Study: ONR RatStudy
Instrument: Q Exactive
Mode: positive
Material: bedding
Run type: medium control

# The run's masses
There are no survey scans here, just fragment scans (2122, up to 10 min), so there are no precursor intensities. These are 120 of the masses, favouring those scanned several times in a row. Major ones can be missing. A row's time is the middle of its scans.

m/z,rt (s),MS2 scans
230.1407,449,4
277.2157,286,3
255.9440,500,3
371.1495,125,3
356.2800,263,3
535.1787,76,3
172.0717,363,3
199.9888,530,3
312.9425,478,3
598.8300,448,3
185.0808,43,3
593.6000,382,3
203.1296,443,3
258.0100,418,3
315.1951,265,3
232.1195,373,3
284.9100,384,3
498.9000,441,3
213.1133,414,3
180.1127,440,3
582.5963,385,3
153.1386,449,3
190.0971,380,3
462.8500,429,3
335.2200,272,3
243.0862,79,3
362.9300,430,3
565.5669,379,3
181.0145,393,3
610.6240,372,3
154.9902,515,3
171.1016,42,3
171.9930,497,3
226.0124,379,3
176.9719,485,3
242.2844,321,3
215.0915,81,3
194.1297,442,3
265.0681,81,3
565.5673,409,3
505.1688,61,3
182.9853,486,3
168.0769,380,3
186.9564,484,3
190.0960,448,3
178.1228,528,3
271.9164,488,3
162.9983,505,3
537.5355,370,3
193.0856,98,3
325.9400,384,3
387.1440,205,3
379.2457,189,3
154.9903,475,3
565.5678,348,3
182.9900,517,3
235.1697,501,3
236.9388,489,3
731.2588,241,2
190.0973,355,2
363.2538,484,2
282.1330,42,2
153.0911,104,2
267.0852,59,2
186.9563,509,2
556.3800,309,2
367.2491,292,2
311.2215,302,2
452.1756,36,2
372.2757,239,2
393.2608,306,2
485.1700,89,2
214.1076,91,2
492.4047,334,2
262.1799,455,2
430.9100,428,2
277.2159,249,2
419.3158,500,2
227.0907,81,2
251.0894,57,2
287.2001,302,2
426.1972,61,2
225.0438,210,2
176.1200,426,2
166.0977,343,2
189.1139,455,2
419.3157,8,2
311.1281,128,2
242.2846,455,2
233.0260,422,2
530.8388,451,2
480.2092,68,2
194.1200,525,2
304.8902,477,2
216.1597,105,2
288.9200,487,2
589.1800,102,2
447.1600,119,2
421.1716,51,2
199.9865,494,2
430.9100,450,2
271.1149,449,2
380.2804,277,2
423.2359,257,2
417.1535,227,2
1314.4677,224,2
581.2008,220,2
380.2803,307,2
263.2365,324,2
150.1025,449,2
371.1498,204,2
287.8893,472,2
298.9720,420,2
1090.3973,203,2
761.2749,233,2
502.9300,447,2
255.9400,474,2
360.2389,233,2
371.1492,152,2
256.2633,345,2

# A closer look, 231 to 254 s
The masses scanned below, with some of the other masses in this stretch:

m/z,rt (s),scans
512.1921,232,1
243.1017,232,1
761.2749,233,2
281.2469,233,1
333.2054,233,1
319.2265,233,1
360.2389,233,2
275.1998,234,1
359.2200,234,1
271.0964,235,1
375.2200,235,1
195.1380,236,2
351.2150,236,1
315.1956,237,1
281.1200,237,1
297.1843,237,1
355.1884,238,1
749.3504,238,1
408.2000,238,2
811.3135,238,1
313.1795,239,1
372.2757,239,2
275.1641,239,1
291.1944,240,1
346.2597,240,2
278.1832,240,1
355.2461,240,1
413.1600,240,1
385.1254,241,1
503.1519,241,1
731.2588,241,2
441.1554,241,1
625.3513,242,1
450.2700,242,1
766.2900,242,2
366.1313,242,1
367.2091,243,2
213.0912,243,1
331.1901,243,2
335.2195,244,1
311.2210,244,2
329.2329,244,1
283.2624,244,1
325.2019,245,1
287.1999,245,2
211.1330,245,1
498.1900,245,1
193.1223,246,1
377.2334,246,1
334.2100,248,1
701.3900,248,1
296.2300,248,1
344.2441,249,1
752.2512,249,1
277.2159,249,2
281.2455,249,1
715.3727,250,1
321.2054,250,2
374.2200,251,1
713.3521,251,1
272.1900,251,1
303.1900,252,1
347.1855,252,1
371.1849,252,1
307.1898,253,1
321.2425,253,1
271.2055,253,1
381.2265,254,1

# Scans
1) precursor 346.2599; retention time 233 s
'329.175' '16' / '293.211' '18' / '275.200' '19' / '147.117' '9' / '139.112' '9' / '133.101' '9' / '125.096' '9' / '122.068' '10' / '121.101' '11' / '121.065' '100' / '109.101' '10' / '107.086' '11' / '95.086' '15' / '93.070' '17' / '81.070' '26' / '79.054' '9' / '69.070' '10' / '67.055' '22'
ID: Ion C18H36NO5+, likely [M+NH4]+ of C18H32O5; structure open. Confidence 0.93.
Annotated peaks: 67.055: C5H7+; 69.070: C5H9+; 79.054: C6H7+; 81.070: C6H9+; 93.070: C7H9+; 95.086: C7H11+; 107.086: C8H11+; 109.101: C8H13+; 121.065: C8H9O+; 121.101: C9H13+; 125.096: C8H13O+; 133.101: C10H13+; 139.112: C9H15O+; 147.117: C11H15+; 275.200: C18H27O2+; 293.211: C18H29O3+ (2 H2O + NH3 lost)

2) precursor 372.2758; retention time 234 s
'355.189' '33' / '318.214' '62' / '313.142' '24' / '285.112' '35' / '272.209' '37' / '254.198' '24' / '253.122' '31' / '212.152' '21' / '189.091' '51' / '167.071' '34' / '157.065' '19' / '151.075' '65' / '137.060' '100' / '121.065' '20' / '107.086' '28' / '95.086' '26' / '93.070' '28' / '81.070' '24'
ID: Small ions: 121.065 C8H9O+, 107.086 C8H11+, 95.086 C7H11+, 93.070 C7H9+, 81.070 C6H9+.

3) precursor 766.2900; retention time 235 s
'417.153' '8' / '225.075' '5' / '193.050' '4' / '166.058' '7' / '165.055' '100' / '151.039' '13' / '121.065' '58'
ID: Ion C36H48NO17+, likely [M+NH4]+ of C36H44O17; structure open. Confidence 0.75.
Annotated peaks: 121.065: C8H9O+; 151.039: C8H7O3+; 165.055: C9H9O3+; 193.050: C10H9O4+; 225.075: C11H13O5+; 417.153: C22H25O8+

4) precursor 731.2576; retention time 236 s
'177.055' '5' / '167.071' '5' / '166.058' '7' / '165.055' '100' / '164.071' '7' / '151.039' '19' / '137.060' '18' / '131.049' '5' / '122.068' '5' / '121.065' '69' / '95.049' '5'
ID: Best ion formula, uncertain: C36H43O16+. Confidence 0.69.
Annotated peaks: 95.049: C6H7O+; 121.065: C8H9O+; 131.049: C9H7O+; 137.060: C8H9O2+; 151.039: C8H7O3+; 165.055: C9H9O3+; 167.071: C9H11O3+; 177.055: C10H9O3+

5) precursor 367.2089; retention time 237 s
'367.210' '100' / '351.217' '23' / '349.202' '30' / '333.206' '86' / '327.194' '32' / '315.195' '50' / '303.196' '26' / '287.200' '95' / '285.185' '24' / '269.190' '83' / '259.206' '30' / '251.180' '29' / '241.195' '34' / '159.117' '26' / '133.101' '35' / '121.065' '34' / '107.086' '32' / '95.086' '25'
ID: Best ion formula, uncertain: C20H31O6+. A better scan would help confirm this. Confidence 0.51.
Annotated peaks: 95.086: C7H11+; 107.086: C8H11+; 121.065: C8H9O+; 133.101: C10H13+; 159.117: C12H15+; 241.195: C18H25+ (C2H6O6 lost); 251.180: C19H23+; 259.206: C18H27O+ (C2H4O5 lost); 269.190: C19H25O+; 285.185: C19H25O2+; 287.200: C19H27O2+ (CH4O4 lost); 303.196: C19H27O3+ (CH2O2 + H2O lost); 349.202: C20H29O5+ (H2O lost); 367.210: precursor

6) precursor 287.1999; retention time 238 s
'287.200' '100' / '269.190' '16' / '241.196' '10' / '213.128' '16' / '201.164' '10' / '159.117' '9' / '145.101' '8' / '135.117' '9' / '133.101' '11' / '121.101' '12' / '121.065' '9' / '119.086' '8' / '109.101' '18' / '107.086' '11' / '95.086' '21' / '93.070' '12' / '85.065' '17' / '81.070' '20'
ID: Ion formula C19H27O2+; adduct and structure open. Confidence 1.00.
Annotated peaks: 81.070: C6H9+; 85.065: C5H9O+; 93.070: C7H9+ (C12H18O2 lost); 95.086: C7H11+ (C12H16O2 lost); 107.086: C8H11+ (C11H16O2 lost); 109.101: C8H13+ (C11H14O2 lost); 119.086: C9H11+ (C10H16O2 lost); 121.065: C8H9O+ (C11H18O lost); 121.101: C9H13+ (C10H14O2 lost); 133.101: C10H13+ (C9H14O2 lost); 135.117: C10H15+ (C9H12O2 lost); 145.101: C11H13+ (C8H14O2 lost); 159.117: C12H15+ (C7H12O2 lost); 201.164: C15H21+ (C4H6O2 lost); 213.128: C15H17O+ (C4H10O lost); 241.196: C18H25+ (CH2O2 lost); 269.190: C19H25O+ (H2O lost); 287.200: precursor

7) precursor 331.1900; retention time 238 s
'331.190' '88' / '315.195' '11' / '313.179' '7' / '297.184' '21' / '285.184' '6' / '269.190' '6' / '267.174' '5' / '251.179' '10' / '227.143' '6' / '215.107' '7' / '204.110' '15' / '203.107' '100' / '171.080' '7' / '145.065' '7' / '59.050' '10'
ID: Ion formula C20H27O4+; adduct and structure open. Confidence 1.00.
Annotated peaks: 59.050: C3H7O+; 145.065: C10H9O+ (C10H18O3 lost); 171.080: C12H11O+ (C8H16O3 lost); 203.107: C13H15O2+ (C7H12O2 lost); 215.107: C14H15O2+ (C6H12O2 lost); 227.143: C16H19O+ (C4H8O3 lost); 251.179: C19H23+ (CH4O4 lost); 267.174: C19H23O+ (CH2O2 + H2O lost); 269.190: C19H25O+ (CH2O3 lost); 285.184: C19H25O2+ (CH2O2 lost); 313.179: C20H25O3+ (H2O lost); 331.190: precursor

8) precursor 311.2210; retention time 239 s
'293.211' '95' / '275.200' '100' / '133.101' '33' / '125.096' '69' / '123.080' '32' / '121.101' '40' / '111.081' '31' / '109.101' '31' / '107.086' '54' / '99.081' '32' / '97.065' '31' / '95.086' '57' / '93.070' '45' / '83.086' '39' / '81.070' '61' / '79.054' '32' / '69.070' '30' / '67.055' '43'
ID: Ion formula C18H31O4+; adduct and structure open. Confidence 1.00.
Annotated peaks: 67.055: C5H7+; 69.070: C5H9+; 79.054: C6H7+; 81.070: C6H9+; 83.086: C6H11+; 93.070: C7H9+; 95.086: C7H11+; 97.065: C6H9O+; 99.081: C6H11O+; 107.086: C8H11+; 109.101: C8H13+; 111.081: C7H11O+; 121.101: C9H13+ (C9H18O4 lost); 123.080: C8H11O+ (C10H20O3 lost); 125.096: C8H13O+ (C10H18O3 lost); 133.101: C10H13+ (C8H18O4 lost); 275.200: C18H27O2+ (2 H2O lost); 293.211: C18H29O3+ (H2O lost)

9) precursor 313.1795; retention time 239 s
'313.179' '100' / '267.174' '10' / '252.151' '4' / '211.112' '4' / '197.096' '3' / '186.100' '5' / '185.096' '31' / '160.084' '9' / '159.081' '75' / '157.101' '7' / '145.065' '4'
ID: Ion C20H25O3+, likely [M+H]+ of C20H24O3; structure open. Confidence 0.82.
Annotated peaks: 145.065: C10H9O+ (C10H16O2 lost); 157.101: C12H13+ (C8H12O3 lost); 159.081: C11H11O+ (C9H14O2 lost); 185.096: C13H13O+ (C7H12O2 lost); 197.096: C14H13O+ (C6H12O2 lost); 211.112: C15H15O+ (C5H10O2 lost); 267.174: C19H23O+ (CH2O2 lost); 313.179: precursor
Possible structures (probability): C=C(C)c1ccc2c(c1)C(=O)CC1C(C)(C(=O)O)CCCC21C as [M+H]+ (in silico) (9%); 15-Hydroxy-7-oxodehydroabietic acid, CC(C)(O)c1ccc2c(c1)C(=O)CC1C(C)(C(=O)O)CCCC21C as [M+H-H2O]+ (8%); something else (83%)

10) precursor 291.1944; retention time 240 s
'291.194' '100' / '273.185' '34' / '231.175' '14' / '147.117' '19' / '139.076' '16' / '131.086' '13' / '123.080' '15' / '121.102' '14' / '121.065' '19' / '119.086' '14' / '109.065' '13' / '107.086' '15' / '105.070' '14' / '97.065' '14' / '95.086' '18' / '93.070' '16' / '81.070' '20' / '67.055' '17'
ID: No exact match. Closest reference: FA 18:2;O3 ([M+H-2H2O]+ 293.2111), shifted by -2.0157 (-H2). (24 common, 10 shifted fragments) That gives C18H27O3+. The formula is firmer than the structure.
Annotated peaks: 67.055: C5H7+; 81.070: C6H9+; 93.070: C7H9+ (C11H18O3 lost); 95.086: C7H11+ (C11H16O3 lost); 97.065: C6H9O+ (C12H18O2 lost); 105.070: C8H9+ (C10H18O3 lost); 107.086: C8H11+ (C10H16O3 lost); 109.065: C7H9O+ (C11H18O2 lost); 119.086: C9H11+ (C9H16O3 lost); 121.065: C8H9O+ (C10H18O2 lost); 121.102: C9H13+ (C9H14O3 lost); 123.080: C8H11O+ (C10H16O2 lost); 131.086: C10H11+ (C8H16O3 lost); 147.117: C11H15+ (C7H12O3 lost); 273.185: C18H25O2+ (H2O lost); 291.194: precursor

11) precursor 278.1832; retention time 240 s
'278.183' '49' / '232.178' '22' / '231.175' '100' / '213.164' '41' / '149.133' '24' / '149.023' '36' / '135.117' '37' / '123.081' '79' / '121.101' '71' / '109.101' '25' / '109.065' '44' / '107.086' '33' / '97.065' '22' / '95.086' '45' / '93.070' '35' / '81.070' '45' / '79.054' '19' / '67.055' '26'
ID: Ion C17H25O3+, likely [M+H]+ of C17H24O3; structure open. What was isolated is the M+1 isotope of that ion. Confidence 0.73.

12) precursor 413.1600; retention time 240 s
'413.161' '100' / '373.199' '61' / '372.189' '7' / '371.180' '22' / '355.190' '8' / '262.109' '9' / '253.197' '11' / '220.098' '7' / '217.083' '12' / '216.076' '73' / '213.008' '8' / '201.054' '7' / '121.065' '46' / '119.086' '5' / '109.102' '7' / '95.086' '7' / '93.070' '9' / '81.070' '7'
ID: Small ions: 119.086 C9H11+, 109.102 C8H13+, 95.086 C7H11+, 93.070 C7H9+, 81.070 C6H9+.

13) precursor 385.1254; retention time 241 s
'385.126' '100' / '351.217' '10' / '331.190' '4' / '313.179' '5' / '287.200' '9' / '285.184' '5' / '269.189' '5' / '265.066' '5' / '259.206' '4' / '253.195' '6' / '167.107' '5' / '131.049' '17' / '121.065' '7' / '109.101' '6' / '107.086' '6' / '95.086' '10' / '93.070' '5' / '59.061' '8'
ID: Best ion formula, uncertain: C19H22NaO7+. Confidence 0.83.
Annotated peaks: 93.070: C7H9+; 95.086: C7H11+; 107.086: C8H11+; 109.101: C8H13+; 121.065: C8H9O+; 131.049: C9H7O+; 167.107: C10H15O2+; 385.126: precursor

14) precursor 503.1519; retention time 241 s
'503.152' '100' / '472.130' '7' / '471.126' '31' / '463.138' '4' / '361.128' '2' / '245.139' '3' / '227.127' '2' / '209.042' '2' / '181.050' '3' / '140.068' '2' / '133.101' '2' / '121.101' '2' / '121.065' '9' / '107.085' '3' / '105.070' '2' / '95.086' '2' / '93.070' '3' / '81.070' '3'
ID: Best ion formula, uncertain: C23H28NaO11+. Confidence 0.88.
Annotated peaks: 81.070: C6H9+; 93.070: C7H9+; 95.086: C7H11+; 105.070: C8H9+; 107.085: C8H11+; 121.065: C8H9O+; 121.101: C9H13+; 133.101: C10H13+; 181.050: C9H9O4+; 209.042: C8H10NaO5+; 227.127: C12H19O4+; 245.139: C12H21O5+; 361.128: C19H21O7+ (C4H7NaO4 lost); 471.126: C22H24NaO10+ (CH4O lost); 503.152: precursor

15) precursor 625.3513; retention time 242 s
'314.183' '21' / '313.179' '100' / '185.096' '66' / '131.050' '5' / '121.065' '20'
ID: Elutes with scan 9, and the two masses fit one molecule, C20H24O3, as [M+H]+ there and [2M+H]+ here. So this ion is probably C40H49O6+.
Annotated peaks: 121.065: C8H9O+; 131.050: C9H7O+; 185.096: C13H13O+; 313.179: C20H25O3+

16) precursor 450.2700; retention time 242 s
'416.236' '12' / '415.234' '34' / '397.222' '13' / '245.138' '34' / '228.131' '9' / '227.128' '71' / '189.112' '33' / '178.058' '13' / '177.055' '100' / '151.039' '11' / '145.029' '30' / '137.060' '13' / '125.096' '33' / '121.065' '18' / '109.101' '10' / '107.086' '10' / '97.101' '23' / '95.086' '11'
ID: Best ion formula, uncertain: C21H40NO9+.
Annotated peaks: 95.086: C7H11+; 97.101: C7H13+; 107.086: C8H11+; 109.101: C8H13+; 121.065: C8H9O+; 125.096: C8H13O+; 137.060: C8H9O2+; 145.029: C9H5O2+; 151.039: C8H7O3+; 177.055: C10H9O3+; 189.112: C9H17O4+; 227.128: C12H19O4+; 245.138: C12H21O5+; 397.222: C21H33O7+ (2 H2O + NH3 lost); 415.234: C21H35O8+ (H2O + NH3 lost)

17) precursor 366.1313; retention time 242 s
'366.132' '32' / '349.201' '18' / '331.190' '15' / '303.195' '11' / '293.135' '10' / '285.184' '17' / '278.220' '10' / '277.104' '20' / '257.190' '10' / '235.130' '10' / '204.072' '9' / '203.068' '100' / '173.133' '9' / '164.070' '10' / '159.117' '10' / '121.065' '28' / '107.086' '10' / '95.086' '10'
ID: Small ions: 173.133 C13H17+, 159.117 C12H15+, 107.086 C8H11+, 95.086 C7H11+.

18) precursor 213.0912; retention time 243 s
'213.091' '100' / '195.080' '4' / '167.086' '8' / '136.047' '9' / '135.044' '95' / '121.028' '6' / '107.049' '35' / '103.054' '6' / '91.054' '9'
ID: Ion formula C14H13O2+; adduct and structure open. Confidence 1.00.
Annotated peaks: 91.054: C7H7+ (C7H6O2 lost); 103.054: C8H7+ (C6H6O2 lost); 107.049: C7H7O+ (C7H6O lost); 121.028: C7H5O2+ (C7H8 lost); 135.044: C8H7O2+ (C6H6 lost); 167.086: C13H11+ (CH2O2 lost); 195.080: C14H11O+ (H2O lost); 213.091: precursor

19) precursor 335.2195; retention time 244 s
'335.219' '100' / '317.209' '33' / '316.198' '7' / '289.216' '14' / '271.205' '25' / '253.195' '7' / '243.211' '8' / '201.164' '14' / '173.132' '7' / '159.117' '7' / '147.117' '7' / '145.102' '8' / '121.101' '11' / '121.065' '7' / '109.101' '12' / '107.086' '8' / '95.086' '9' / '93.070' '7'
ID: Best ion formula, uncertain: C18H32NaO4+. Confidence 0.59.
Annotated peaks: 93.070: C7H9+; 95.086: C7H11+; 107.086: C8H11+; 109.101: C8H13+; 121.065: C8H9O+; 121.101: C9H13+; 145.102: C11H13+; 147.117: C11H15+; 159.117: C12H15+; 173.132: C13H17+; 201.164: C15H21+; 243.211: C18H27+; 317.209: C18H30NaO3+ (H2O lost); 335.219: precursor

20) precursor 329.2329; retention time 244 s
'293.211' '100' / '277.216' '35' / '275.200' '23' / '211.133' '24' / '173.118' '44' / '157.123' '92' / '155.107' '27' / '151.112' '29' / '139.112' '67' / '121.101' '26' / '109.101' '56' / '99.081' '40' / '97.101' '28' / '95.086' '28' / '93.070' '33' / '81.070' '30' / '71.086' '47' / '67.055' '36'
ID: Appears at about the same time as scan 1, and together they fit one molecule, C18H32O5, as [M+NH4]+ there and [M+H]+ here. That would make the ion C18H33O5+.
Annotated peaks: 67.055: C5H7+; 71.086: C5H11+; 81.070: C6H9+; 93.070: C7H9+; 95.086: C7H11+; 97.101: C7H13+; 99.081: C6H11O+; 109.101: C8H13+; 121.101: C9H13+; 139.112: C9H15O+ (C9H18O4 lost); 151.112: C10H15O+ (C8H18O4 lost); 155.107: C9H15O2+ (C9H18O3 lost); 157.123: C9H17O2+ (C9H16O3 lost); 173.118: C9H17O3+ (C9H16O2 lost); 211.133: C12H19O3+ (C6H14O2 lost); 275.200: C18H27O2+ (3 H2O lost); 293.211: C18H29O3+ (2 H2O lost)

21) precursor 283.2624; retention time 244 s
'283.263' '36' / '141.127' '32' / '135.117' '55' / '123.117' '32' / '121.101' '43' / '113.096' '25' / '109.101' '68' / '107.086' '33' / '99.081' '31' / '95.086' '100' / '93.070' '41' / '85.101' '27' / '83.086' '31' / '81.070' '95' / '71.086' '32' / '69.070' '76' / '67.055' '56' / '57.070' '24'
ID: Ion C18H35O2+, likely [M+H]+ of C18H34O2; structure open. Confidence 0.80.
Annotated peaks: 57.070: C4H9+; 67.055: C5H7+; 69.070: C5H9+; 71.086: C5H11+; 81.070: C6H9+; 83.086: C6H11+; 85.101: C6H13+ (C12H22O2 lost); 93.070: C7H9+; 95.086: C7H11+ (C11H24O2 lost); 99.081: C6H11O+ (C12H24O lost); 107.086: C8H11+; 109.101: C8H13+ (C10H22O2 lost); 113.096: C7H13O+ (C11H22O lost); 121.101: C9H13+; 123.117: C9H15+ (C9H20O2 lost); 135.117: C10H15+; 141.127: C9H17O+ (C9H18O lost); 283.263: precursor

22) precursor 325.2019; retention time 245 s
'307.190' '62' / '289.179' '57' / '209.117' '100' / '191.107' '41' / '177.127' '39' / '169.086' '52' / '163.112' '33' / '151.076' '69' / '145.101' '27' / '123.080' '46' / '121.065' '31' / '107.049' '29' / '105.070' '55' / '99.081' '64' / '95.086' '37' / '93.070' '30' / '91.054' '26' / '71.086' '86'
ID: Ion formula C18H29O5+; adduct and structure open. Confidence 1.00.
Annotated peaks: 71.086: C5H11+; 91.054: C7H7+; 93.070: C7H9+; 95.086: C7H11+; 99.081: C6H11O+; 105.070: C8H9+; 107.049: C7H7O+; 121.065: C8H9O+; 123.080: C8H11O+; 145.101: C11H13+ (C7H16O5 lost); 151.076: C9H11O2+ (C9H18O3 lost); 163.112: C11H15O+ (C7H14O4 lost); 169.086: C9H13O3+ (C9H16O2 lost); 177.127: C12H17O+ (C6H12O4 lost); 191.107: C12H15O2+ (C6H14O3 lost); 209.117: C12H17O3+ (C6H12O2 lost); 289.179: C18H25O3+ (2 H2O lost); 307.190: C18H27O4+ (H2O lost)

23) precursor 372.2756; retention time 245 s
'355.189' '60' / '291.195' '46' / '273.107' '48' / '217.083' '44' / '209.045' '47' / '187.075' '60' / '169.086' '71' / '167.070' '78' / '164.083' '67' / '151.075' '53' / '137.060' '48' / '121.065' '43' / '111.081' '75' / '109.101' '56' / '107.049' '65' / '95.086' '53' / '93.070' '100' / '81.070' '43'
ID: Formula candidates: C20H38NO5+, score 0.37. Small ions: 121.065 C8H9O+, 109.101 C8H13+, 107.049 C7H7O+, 95.086 C7H11+, 93.070 C7H9+, 81.070 C6H9+.

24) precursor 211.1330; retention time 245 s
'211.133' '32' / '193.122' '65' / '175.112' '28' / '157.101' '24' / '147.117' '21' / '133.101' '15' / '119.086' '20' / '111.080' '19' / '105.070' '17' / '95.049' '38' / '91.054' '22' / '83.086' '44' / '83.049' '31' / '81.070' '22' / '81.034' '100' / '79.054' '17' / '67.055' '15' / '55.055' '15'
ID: Ion formula C12H19O3+; adduct and structure open. Confidence 1.00.
Annotated peaks: 55.055: C4H7+ (C8H12O3 lost); 67.055: C5H7+ (C7H12O3 lost); 79.054: C6H7+ (C6H12O3 lost); 81.034: C5H5O+ (C7H14O2 lost); 81.070: C6H9+ (C6H10O3 lost); 83.049: C5H7O+ (C7H12O2 lost); 83.086: C6H11+ (C6H8O3 lost); 91.054: C7H7+ (C5H12O3 lost); 95.049: C6H7O+ (C6H12O2 lost); 105.070: C8H9+ (C4H10O3 lost); 111.080: C7H11O+ (C5H8O2 lost); 119.086: C9H11+ (C3H8O3 lost); 133.101: C10H13+ (C2H6O3 lost); 147.117: C11H15+ (CH2O2 + H2O lost); 157.101: C12H13+ (3 H2O lost); 175.112: C12H15O+ (2 H2O lost); 193.122: C12H17O2+ (H2O lost); 211.133: precursor

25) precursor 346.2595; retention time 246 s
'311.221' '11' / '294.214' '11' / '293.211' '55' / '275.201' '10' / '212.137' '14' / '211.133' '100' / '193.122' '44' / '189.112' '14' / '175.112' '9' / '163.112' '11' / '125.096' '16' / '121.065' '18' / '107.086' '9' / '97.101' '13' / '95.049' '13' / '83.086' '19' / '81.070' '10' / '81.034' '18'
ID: Ion C18H36NO5+, likely [M+NH4]+ of C18H32O5; structure open. Confidence 0.97.
Annotated peaks: 81.034: C5H5O+; 81.070: C6H9+; 83.086: C6H11+; 95.049: C6H7O+; 97.101: C7H13+; 107.086: C8H11+; 121.065: C8H9O+; 125.096: C8H13O+; 163.112: C11H15O+; 175.112: C12H15O+; 189.112: C9H17O4+ (C9H19NO lost); 275.201: C18H27O2+; 293.211: C18H29O3+ (2 H2O + NH3 lost); 311.221: C18H31O4+ (H2O + NH3 lost)

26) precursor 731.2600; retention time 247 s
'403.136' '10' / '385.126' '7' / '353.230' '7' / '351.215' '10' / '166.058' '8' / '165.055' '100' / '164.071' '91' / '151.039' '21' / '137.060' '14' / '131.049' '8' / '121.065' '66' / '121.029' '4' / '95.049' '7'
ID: Best ion formula, uncertain: C36H43O16+. Confidence 0.69.
Annotated peaks: 95.049: C6H7O+; 121.029: C7H5O2+; 121.065: C8H9O+; 131.049: C9H7O+; 137.060: C8H9O2+; 151.039: C8H7O3+; 165.055: C9H9O3+

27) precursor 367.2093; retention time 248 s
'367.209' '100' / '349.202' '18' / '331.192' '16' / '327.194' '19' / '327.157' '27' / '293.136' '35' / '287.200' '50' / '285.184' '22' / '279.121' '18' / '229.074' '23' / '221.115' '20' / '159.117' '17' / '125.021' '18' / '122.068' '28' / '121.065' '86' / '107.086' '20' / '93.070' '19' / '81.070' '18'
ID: Best ion formula, uncertain: C18H32NaO6+. Confidence 0.82.
Annotated peaks: 81.070: C6H9+; 93.070: C7H9+; 107.086: C8H11+; 121.065: C8H9O+; 125.021: C4H6NaO3+; 159.117: C12H15+; 221.115: C11H18NaO3+ (C7H14O3 lost); 279.121: C13H20NaO5+ (C5H12O lost); 287.200: C17H28NaO2+ (CH4O4 lost); 293.136: C14H22NaO5+ (C4H10O lost); 367.209: precursor

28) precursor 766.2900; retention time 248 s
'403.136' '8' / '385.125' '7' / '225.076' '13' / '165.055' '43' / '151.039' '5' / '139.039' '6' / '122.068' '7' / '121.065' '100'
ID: Ion C36H48NO17+, likely [M+NH4]+ of C36H44O17; structure open. Confidence 0.74.
Annotated peaks: 121.065: C8H9O+; 139.039: C7H7O3+; 151.039: C8H7O3+; 165.055: C9H9O3+; 225.076: C11H13O5+

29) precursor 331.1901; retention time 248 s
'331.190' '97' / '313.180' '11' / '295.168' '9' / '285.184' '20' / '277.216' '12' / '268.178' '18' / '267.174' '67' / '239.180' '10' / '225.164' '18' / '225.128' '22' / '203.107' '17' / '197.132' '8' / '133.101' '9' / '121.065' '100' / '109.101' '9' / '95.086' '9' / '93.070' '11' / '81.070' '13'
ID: Ion formula C20H27O4+; adduct and structure open. Confidence 1.00.
Annotated peaks: 81.070: C6H9+; 93.070: C7H9+; 95.086: C7H11+; 109.101: C8H13+; 121.065: C8H9O+; 133.101: C10H13+ (C10H14O4 lost); 197.132: C15H17+ (C5H10O4 lost); 203.107: C13H15O2+ (C7H12O2 lost); 225.128: C16H17O+ (C4H10O3 lost); 225.164: C17H21+ (C3H6O4 lost); 239.180: C18H23+ (C2H4O4 lost); 267.174: C19H23O+ (CH2O2 + H2O lost); 285.184: C19H25O2+ (CH2O2 lost); 295.168: C20H23O2+ (2 H2O lost); 313.180: C20H25O3+ (H2O lost); 331.190: precursor

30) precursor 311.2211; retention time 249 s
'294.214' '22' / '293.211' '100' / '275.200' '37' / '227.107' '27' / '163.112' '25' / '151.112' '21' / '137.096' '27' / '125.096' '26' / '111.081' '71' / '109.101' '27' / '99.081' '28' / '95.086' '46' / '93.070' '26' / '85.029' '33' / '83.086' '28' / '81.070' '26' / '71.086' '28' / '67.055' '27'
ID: Ion formula C18H31O4+; adduct and structure open. Confidence 1.00.
Annotated peaks: 67.055: C5H7+; 71.086: C5H11+; 81.070: C6H9+; 83.086: C6H11+; 85.029: C4H5O2+; 93.070: C7H9+; 95.086: C7H11+; 99.081: C6H11O+; 109.101: C8H13+; 111.081: C7H11O+; 125.096: C8H13O+ (C10H18O3 lost); 137.096: C9H13O+ (C9H18O3 lost); 151.112: C10H15O+ (C8H16O3 lost); 163.112: C11H15O+ (C7H16O3 lost); 275.200: C18H27O2+ (2 H2O lost); 293.211: C18H29O3+ (H2O lost)

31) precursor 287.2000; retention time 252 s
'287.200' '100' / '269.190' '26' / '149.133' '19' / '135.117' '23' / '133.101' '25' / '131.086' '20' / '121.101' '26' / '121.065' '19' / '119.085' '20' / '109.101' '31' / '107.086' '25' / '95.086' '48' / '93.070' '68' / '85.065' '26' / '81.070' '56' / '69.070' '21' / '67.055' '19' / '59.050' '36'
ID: Ion formula C19H27O2+; adduct and structure open. Confidence 1.00.
Annotated peaks: 59.050: C3H7O+; 67.055: C5H7+; 69.070: C5H9+; 81.070: C6H9+; 85.065: C5H9O+; 93.070: C7H9+ (C12H18O2 lost); 95.086: C7H11+ (C12H16O2 lost); 107.086: C8H11+ (C11H16O2 lost); 109.101: C8H13+ (C11H14O2 lost); 119.085: C9H11+ (C10H16O2 lost); 121.065: C8H9O+ (C11H18O lost); 121.101: C9H13+ (C10H14O2 lost); 131.086: C10H11+ (C9H16O2 lost); 133.101: C10H13+ (C9H14O2 lost); 135.117: C10H15+ (C9H12O2 lost); 149.133: C11H17+ (C8H10O2 lost); 269.190: C19H25O+ (H2O lost); 287.200: precursor

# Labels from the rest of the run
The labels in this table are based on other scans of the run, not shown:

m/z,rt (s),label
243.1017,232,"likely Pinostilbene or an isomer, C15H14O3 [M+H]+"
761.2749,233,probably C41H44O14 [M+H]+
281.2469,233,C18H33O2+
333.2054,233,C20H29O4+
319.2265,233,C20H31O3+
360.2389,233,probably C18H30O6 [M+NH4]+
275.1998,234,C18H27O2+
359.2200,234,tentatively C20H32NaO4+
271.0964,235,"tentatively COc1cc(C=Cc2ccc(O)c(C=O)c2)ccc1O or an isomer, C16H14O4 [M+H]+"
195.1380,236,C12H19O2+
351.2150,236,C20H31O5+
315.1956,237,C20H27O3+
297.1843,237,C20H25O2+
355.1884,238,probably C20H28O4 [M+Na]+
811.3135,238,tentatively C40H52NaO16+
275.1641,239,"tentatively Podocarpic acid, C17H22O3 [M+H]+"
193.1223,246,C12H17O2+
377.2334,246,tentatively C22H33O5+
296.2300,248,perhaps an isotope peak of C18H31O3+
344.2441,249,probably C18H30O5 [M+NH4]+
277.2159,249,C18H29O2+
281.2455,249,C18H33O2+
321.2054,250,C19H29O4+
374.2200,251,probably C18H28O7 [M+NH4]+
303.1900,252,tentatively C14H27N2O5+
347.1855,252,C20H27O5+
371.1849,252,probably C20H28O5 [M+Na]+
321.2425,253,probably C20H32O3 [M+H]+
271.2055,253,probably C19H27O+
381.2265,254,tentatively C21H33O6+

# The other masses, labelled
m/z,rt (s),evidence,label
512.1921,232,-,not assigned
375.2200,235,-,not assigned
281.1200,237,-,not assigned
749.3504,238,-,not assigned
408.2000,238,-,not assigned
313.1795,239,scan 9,probably C20H24O3 [M+H]+
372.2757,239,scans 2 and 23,not assigned
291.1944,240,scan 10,C18H27O3+
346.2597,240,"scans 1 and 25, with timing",probably [M+NH4]+ of the molecule that gives 329.2329 (C18H32O5)
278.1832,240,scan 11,perhaps an isotope peak of C17H25O3+
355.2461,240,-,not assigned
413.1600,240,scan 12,not assigned
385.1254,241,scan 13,tentatively C19H22NaO7+
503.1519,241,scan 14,tentatively C23H28NaO11+
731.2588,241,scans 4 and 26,tentatively C36H43O16+
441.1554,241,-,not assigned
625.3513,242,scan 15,C40H49O6+
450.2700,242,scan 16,tentatively C21H40NO9+
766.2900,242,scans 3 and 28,probably C36H44O17 [M+NH4]+
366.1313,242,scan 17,not assigned
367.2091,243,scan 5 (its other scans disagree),tentatively C20H31O6+
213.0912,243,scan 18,C14H13O2+
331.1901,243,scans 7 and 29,C20H27O4+
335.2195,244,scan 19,tentatively C18H32NaO4+
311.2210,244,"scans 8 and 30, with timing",probably [M+H-H2O]+ of the molecule that gives 329.2329 (C18H32O5)
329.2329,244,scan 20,probably C18H32O5 [M+H]+
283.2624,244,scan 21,probably C18H34O2 [M+H]+
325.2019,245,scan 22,C18H29O5+
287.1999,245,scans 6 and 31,C19H27O2+
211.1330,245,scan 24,C12H19O3+
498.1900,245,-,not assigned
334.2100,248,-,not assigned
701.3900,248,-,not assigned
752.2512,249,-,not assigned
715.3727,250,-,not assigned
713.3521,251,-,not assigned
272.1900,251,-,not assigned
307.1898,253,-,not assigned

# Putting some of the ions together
- At 244 s, 3 masses probably come from one molecule, C18H32O5: 329.2329 [M+H]+, 346.2597 [M+NH4]+ and 311.2210 [M+H-H2O]+.